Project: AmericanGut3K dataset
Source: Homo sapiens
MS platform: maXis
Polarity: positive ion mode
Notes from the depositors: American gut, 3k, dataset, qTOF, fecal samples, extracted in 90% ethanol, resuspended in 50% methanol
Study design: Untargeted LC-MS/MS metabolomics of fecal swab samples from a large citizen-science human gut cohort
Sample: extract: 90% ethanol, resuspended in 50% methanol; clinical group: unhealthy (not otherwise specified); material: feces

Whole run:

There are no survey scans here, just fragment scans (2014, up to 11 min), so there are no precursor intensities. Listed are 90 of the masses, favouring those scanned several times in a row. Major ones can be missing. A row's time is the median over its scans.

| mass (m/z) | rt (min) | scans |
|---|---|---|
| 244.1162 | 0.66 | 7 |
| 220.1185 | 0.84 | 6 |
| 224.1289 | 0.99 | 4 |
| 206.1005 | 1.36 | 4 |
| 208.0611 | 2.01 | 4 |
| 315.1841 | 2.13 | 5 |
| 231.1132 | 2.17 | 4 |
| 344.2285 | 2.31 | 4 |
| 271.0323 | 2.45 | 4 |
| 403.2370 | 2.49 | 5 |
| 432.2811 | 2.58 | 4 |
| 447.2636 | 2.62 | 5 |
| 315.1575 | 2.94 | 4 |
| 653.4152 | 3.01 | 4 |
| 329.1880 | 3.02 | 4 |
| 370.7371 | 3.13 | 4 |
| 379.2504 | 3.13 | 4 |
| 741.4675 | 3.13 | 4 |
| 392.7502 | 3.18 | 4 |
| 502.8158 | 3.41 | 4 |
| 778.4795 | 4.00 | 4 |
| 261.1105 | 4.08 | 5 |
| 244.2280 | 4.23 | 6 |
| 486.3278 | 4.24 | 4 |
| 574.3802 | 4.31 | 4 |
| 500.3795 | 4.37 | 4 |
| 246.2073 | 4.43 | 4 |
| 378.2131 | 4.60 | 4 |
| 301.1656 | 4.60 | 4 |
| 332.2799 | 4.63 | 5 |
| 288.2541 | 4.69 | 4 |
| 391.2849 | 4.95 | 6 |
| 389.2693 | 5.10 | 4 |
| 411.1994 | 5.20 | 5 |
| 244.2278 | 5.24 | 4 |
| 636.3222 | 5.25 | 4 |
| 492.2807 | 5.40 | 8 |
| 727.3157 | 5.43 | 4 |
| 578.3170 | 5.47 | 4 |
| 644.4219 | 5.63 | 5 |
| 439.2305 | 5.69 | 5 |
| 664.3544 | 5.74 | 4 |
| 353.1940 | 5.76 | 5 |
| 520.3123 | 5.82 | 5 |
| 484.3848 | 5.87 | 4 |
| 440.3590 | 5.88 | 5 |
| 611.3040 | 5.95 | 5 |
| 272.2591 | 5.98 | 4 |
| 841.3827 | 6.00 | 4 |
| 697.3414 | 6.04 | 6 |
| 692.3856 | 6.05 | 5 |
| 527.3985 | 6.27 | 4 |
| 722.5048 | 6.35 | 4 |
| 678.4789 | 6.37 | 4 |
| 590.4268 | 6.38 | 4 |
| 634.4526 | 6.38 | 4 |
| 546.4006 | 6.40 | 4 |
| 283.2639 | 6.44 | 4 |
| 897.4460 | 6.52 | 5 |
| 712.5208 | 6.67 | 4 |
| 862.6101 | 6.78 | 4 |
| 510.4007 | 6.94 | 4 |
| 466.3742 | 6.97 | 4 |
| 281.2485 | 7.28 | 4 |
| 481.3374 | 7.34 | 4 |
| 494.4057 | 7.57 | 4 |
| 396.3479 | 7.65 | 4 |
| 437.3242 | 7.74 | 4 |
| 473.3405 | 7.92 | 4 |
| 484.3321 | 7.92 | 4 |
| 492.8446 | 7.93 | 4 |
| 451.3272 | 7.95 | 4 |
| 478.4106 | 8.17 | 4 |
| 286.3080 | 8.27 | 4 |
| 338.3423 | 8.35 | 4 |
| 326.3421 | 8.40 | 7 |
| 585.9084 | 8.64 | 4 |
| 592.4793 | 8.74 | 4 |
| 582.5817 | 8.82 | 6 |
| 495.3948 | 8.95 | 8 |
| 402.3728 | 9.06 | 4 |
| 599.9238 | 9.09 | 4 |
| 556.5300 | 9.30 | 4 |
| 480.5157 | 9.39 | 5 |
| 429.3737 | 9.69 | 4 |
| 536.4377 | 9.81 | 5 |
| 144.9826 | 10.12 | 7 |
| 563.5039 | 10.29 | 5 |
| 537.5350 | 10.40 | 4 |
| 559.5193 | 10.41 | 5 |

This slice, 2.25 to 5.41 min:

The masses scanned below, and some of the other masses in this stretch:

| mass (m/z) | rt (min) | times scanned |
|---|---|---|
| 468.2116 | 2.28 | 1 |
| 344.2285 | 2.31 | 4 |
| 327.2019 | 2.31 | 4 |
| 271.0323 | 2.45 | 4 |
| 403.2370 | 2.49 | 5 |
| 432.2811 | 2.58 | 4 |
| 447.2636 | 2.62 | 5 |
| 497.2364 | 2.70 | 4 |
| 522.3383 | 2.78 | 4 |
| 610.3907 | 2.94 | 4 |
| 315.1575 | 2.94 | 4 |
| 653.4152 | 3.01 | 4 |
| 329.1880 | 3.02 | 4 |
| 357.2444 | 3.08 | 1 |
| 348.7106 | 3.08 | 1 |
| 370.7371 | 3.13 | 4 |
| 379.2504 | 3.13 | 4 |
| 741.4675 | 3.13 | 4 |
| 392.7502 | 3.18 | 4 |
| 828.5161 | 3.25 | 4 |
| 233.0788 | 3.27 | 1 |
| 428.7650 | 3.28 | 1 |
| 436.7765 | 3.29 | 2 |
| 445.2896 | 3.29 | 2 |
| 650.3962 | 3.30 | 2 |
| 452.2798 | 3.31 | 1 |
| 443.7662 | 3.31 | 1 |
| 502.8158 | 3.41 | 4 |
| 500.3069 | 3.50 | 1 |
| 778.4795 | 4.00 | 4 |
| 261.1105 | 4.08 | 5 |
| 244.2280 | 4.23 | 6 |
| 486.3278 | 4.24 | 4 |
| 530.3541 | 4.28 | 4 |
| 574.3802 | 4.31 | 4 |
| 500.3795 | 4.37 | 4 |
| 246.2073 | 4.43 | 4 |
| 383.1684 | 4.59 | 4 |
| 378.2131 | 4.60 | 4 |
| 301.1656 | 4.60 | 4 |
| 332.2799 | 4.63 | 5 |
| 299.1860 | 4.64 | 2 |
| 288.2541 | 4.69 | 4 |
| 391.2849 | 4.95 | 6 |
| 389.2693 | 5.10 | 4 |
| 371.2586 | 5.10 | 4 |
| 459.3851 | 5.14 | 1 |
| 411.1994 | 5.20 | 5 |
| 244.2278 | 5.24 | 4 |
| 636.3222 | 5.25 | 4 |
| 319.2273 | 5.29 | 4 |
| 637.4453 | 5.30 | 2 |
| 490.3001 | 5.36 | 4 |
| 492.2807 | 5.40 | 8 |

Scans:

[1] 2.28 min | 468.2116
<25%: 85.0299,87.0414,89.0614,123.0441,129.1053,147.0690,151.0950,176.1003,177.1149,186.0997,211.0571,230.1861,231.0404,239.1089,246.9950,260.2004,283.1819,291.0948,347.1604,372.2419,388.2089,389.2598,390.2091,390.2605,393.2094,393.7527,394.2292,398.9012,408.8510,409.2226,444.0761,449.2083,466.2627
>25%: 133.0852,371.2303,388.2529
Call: Precursor loses SO3 to 388.2529. Low-mass fragments fit 123.0441 C7H7O2+.

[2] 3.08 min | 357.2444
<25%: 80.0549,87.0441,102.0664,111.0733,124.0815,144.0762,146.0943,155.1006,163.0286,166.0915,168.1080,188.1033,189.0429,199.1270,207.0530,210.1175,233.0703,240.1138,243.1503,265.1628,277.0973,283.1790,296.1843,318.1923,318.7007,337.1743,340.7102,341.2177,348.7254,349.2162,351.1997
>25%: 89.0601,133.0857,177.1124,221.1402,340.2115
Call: Low-mass fragments fit 144.0762 C5H10N3O2+, 89.0601 C4H9O2+, 87.0441 C4H7O2+.

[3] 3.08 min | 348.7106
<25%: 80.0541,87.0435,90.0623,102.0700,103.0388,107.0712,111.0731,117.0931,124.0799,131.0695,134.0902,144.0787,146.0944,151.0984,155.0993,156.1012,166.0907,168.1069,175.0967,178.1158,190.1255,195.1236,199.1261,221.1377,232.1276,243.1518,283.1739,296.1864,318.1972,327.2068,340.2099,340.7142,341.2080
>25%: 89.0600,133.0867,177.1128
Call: Low-mass fragments fit 89.0600 C4H9O2+.

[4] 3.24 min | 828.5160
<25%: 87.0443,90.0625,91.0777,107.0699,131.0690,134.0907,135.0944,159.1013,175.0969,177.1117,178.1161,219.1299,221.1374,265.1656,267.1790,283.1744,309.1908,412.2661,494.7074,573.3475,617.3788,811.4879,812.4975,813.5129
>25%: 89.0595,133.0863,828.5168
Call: Tentatively OCCOCCOCCOCCOCCOCCOCCOCCOCCOCCOCCOCCOCCOCCOCCOCCOCCOCCO (C36H74O19, [M+NH4]+).
Fragment ions:
  828.5168 precursor
  811.4879 C36H75O19+ (NH3 lost)
  221.1374 C10H21O5+
  175.0969 C8H15O4+
  131.0690 C6H11O3+
  89.0595 C4H9O2+
  87.0443 C4H7O2+
Ranked candidates for C36H74O19 [M+NH4]+:
  OCCOCCOCCOCCOCCOCCOCCOCCOCCOCCOCCOCCOCCOCCOCCOCCOCCOCCO (0.66)
  something else (0.34)

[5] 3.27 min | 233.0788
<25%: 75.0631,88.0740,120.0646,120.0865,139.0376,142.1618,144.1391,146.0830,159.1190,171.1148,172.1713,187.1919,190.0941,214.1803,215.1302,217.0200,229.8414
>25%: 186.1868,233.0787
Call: Tentative composition C11H14NaO4+. A better scan would help confirm this.

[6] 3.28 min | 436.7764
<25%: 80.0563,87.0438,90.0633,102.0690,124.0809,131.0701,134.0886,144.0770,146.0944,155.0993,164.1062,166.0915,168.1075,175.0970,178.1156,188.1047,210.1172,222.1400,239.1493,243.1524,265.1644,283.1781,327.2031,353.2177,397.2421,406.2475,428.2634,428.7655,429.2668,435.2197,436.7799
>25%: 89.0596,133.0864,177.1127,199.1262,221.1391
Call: Low-mass fragments fit 89.0596 C4H9O2+, 87.0438 C4H7O2+.

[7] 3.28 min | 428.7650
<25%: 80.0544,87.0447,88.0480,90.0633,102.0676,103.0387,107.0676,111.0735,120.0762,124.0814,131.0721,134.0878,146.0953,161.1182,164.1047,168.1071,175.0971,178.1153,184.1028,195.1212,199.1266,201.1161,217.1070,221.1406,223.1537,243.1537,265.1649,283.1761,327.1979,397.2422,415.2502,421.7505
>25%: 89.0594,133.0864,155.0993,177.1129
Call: Low-mass fragments fit 89.0594 C4H9O2+, 87.0447 C4H7O2+.

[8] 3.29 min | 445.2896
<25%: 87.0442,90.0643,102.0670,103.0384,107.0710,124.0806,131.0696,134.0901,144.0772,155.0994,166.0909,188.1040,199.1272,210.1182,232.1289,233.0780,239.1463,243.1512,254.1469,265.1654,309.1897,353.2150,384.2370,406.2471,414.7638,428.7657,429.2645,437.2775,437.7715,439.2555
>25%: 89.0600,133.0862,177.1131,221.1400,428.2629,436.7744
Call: Precursor loses NH3 to 428.2629. Low-mass fragments fit 103.0384 C4H7O3+, 89.0600 C4H9O2+, 87.0442 C4H7O2+.

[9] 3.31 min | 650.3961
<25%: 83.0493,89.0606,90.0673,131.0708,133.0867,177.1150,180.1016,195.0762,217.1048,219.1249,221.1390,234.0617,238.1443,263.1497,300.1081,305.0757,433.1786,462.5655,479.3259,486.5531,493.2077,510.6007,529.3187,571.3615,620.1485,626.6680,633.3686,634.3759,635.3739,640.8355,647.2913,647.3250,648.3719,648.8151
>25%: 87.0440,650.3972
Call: C28H60NO15+; most likely C28H56O15 as [M+NH4]+. No structure assigned.
Fragment ions:
  650.3972 precursor
  633.3686 C28H57O15+ (NH3 lost)
  529.3187 C24H49O12+
  263.1497 C12H23O6+
  238.1443 C13H20NO3+
  221.1390 C10H21O5+
  219.1249 C13H17NO2+•
  180.1016 C10H14NO2+
  131.0708 C6H11O3+
  87.0440 C4H7O2+
Ranked candidates for C28H56O15 [M+NH4]+:
  CC(=O)OCCOCCOCCOCCOCCOCCOCCOCCOCCOCCOCCOCCOCCO (0.37)
  COC(=O)CCOCCOCCOCCOCCOCCOCCOCCOCCOCCOCCOCCOCCO (0.08)
  something else (0.55)

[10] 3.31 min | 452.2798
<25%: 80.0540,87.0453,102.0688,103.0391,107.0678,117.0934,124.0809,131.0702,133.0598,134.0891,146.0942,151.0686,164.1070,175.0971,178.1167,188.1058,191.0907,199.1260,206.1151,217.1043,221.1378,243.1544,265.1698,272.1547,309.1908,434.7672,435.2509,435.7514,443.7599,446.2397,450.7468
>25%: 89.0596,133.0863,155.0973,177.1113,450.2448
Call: Low-mass fragments fit 164.1070 C10H14NO+, 103.0391 C4H7O3+, 89.0596 C4H9O2+.

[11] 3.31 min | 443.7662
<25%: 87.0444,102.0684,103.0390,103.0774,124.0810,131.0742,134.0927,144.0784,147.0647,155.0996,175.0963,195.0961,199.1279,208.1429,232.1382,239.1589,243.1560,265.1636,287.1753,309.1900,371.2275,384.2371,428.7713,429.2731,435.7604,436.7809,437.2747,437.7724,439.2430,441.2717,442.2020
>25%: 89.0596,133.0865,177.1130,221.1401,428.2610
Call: Low-mass fragments fit 103.0390 C4H7O3+, 89.0596 C4H9O2+, 87.0444 C4H7O2+.

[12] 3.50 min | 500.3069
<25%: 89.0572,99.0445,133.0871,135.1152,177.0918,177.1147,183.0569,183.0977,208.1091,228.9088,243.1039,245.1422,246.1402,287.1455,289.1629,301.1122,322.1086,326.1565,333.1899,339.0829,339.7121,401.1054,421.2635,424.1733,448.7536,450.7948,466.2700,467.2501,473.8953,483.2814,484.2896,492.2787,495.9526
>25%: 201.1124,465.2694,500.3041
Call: Precursor loses NH3 to 483.2814, H2O + NH3 to 465.2694. Low-mass fragments fit 99.0445 C5H7O2+.

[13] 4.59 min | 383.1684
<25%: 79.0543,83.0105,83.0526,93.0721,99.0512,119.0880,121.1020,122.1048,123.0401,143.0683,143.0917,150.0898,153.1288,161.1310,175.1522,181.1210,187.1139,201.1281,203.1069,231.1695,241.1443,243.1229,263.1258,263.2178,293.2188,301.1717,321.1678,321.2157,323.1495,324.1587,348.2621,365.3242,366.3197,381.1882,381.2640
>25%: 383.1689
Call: C17H28NaO8+; most likely C17H28O8 as [M+Na]+. No structure assigned. Likely class: Carboxylic acids and derivatives.
Fragment ions:
  383.1689 precursor
  323.1495 C17H23O6+
  321.1678 C16H26NaO5+ (CH2O3 lost)
  243.1229 C12H19O5+
  241.1443 C13H21O4+
  203.1069 C13H15O2+
  201.1281 C14H17O+
  181.1210 C11H17O2+
  143.0683 C5H12NaO3+
  121.1020 C9H13+
  83.0105 C2H4NaO2+
  79.0543 C6H7+

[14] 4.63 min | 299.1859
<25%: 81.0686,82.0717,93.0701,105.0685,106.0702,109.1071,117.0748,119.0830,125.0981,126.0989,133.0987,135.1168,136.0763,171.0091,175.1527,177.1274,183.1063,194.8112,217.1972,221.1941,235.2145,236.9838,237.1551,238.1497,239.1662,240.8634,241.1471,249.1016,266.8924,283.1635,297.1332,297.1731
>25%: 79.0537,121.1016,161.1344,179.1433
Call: Ion formula C16H27O5+; adduct and structure open.
Fragment ions:
  179.1433 C12H19O+
  177.1274 C12H17O+
  135.1168 C10H15+
  121.1016 C9H13+
  93.0701 C7H9+
  79.0537 C6H7+
Ranked candidates for C16H26O5 [M+H]+:
  COC1OC(OC(C)=O)C23OCCC2C(C)CCC3C1C (0.09)
  CC(=O)OCCCC(=O)C1(C)CC(OC(C)=O)CC1(C)C (0.09)
  CC1(C)C2CC(C=O)C(CCOCCOCC(=O)O)C1C2 (0.04)
  something else (0.78)

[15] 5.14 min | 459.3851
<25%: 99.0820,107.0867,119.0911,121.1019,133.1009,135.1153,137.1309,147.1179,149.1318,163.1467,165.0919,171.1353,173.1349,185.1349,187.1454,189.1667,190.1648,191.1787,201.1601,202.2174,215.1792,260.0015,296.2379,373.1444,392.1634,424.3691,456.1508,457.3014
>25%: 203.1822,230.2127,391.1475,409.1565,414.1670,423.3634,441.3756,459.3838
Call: Ion formula C30H51O3+; adduct and structure open. A better scan would help confirm this. Some main peaks are unassigned, so the spectrum may be mixed.

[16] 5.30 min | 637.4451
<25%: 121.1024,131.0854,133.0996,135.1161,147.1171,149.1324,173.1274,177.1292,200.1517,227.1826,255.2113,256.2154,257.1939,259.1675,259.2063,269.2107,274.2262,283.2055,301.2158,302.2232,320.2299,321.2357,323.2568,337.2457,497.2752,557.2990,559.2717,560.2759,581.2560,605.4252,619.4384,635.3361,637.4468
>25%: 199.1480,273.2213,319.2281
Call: Ion formula C40H61O6+; adduct and structure open.
Fragment ions:
  637.4468 precursor
  323.2568 C20H35O3+
  319.2281 C20H31O3+
  301.2158 C20H29O2+
  283.2055 C20H27O+
  273.2213 C19H29O+
  259.2063 C18H27O+
  259.1675 C17H23O2+
  255.2113 C19H27+
  199.1480 C15H19+
  147.1171 C11H15+
  135.1161 C10H15+
  131.0854 C10H11+

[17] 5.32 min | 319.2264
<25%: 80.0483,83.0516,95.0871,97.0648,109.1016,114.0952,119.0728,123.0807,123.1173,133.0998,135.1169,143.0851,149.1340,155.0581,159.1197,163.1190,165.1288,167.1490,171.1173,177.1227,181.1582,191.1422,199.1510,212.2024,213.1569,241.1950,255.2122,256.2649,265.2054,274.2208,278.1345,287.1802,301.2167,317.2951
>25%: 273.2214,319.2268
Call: Ion formula C20H31O3+; adduct and structure open.
Fragment ions:
  319.2268 precursor
  301.2167 C20H29O2+ (H2O lost)
  273.2214 C19H29O+ (CH2O2 lost)
  241.1950 C18H25+ (C2H6O3 lost)
  191.1422 C13H19O+
  181.1582 C12H21O+
  171.1173 C13H15+
  143.0851 C11H11+
  135.1169 C10H15+
  123.1173 C9H15+
  123.0807 C8H11O+
  109.1016 C8H13+
  97.0648 C6H9O+
Ranked candidates for C20H30O3 [M+H]+:
  Steviol, C=C1CC23CCC4C(C)(C(=O)O)CCCC4(C)C2CCC1(O)C3 (0.34)
  something else (0.66)

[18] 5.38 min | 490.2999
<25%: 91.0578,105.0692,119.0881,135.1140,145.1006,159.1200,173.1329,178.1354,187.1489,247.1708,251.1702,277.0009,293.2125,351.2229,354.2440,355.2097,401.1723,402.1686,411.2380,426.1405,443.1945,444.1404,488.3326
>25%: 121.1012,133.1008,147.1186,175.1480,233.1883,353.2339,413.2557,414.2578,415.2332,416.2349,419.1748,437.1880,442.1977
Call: Ion formula C24H44NO9+; adduct and structure open.
Fragment ions:
  415.2332 C21H35O8+ (C3H9NO lost)
  411.2380 C22H35O7+
  355.2097 C19H31O6+
  354.2440 C23H32NO2+
  353.2339 C23H31NO2+•
  293.2125 C21H27N+•
  233.1883 C16H25O+
  187.1489 C14H19+
  178.1354 C12H18O+•
  175.1480 C13H19+
  173.1329 C13H17+
  145.1006 C11H13+
  121.1012 C9H13+
  105.0692 C8H9+

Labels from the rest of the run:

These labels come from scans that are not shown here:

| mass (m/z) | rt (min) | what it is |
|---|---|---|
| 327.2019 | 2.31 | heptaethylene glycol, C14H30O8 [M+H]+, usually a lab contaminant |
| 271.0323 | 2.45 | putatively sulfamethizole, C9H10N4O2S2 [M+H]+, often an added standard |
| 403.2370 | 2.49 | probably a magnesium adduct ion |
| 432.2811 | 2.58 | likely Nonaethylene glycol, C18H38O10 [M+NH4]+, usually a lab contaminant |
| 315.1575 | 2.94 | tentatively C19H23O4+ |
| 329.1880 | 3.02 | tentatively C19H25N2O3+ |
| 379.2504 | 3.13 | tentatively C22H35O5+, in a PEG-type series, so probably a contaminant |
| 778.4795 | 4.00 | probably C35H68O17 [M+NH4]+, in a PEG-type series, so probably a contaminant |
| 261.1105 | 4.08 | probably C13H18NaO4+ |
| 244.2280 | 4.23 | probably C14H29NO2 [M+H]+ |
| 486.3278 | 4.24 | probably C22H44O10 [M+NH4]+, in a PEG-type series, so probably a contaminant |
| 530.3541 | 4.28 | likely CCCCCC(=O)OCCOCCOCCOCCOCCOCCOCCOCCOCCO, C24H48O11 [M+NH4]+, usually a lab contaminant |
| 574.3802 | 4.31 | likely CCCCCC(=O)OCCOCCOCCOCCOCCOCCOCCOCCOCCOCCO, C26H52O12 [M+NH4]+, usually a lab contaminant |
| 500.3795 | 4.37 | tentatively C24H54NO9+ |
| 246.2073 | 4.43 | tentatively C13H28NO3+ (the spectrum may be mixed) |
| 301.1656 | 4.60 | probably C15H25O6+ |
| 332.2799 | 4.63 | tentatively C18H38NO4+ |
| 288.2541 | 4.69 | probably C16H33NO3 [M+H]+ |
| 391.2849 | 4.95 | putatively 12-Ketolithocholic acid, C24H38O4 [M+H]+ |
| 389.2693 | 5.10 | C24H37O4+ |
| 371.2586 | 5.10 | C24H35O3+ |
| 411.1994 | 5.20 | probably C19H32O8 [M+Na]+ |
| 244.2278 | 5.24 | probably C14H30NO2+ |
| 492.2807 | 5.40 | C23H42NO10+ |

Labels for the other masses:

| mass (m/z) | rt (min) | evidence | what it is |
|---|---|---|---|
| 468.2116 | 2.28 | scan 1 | unassigned |
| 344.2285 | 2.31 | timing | probably [M+NH4]+ of the molecule that gives 327.2019 (heptaethylene glycol), usually a lab contaminant |
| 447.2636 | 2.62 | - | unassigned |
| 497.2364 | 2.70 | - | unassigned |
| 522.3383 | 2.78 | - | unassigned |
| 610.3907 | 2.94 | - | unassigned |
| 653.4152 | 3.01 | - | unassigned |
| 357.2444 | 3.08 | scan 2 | unassigned |
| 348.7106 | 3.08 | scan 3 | unassigned |
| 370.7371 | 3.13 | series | probably a PEG-type polymer or detergent, in a series 44.026 Da apart in neutral mass |
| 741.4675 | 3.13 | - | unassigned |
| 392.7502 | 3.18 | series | probably a PEG-type polymer or detergent, in a series 44.026 Da apart in neutral mass |
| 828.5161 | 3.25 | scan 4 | tentatively OCCOCCOCCOCCOCCOCCOCCOCCOCCOCCOCCOCCOCCOCCOCCOCCOCCOCCO, C36H74O19 [M+NH4]+, usually a lab contaminant |
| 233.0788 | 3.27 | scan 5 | tentatively C11H14NaO4+ |
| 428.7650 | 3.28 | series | probably a PEG-type polymer or detergent, in a series 44.026 Da apart in neutral mass |
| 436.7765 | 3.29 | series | probably a PEG-type polymer or detergent, in a series 44.026 Da apart in neutral mass |
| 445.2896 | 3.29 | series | probably a PEG-type polymer or detergent, in a series 44.026 Da apart in neutral mass |
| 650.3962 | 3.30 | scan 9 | probably C28H56O15 [M+NH4]+, in a PEG-type series, so probably a contaminant |
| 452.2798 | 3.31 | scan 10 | unassigned |
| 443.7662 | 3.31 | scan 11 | unassigned |
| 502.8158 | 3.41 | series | probably a PEG-type polymer or detergent, in a series 44.026 Da apart in neutral mass |
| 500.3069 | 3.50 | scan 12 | unassigned |
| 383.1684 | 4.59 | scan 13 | probably C17H28O8 [M+Na]+ |
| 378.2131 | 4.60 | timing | probably [M+NH4]+ of the molecule that gives 383.1684 (C17H28O8) |
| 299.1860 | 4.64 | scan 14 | C16H27O5+ |
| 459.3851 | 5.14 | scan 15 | probably C30H51O3+ (the spectrum may be mixed) |
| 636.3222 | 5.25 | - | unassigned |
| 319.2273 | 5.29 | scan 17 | C20H31O3+ |
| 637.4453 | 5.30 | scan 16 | C40H61O6+ |
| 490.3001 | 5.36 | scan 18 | C24H44NO9+ |

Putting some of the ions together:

- At 2.31 min, 2 masses probably come from one molecule, heptaethylene glycol (C14H30O8), usually a lab contaminant: 327.2019 [M+H]+ and 344.2285 [M+NH4]+.
- At 4.59 min, 2 masses probably come from one molecule, C17H28O8: 383.1684 [M+Na]+ and 378.2131 [M+NH4]+.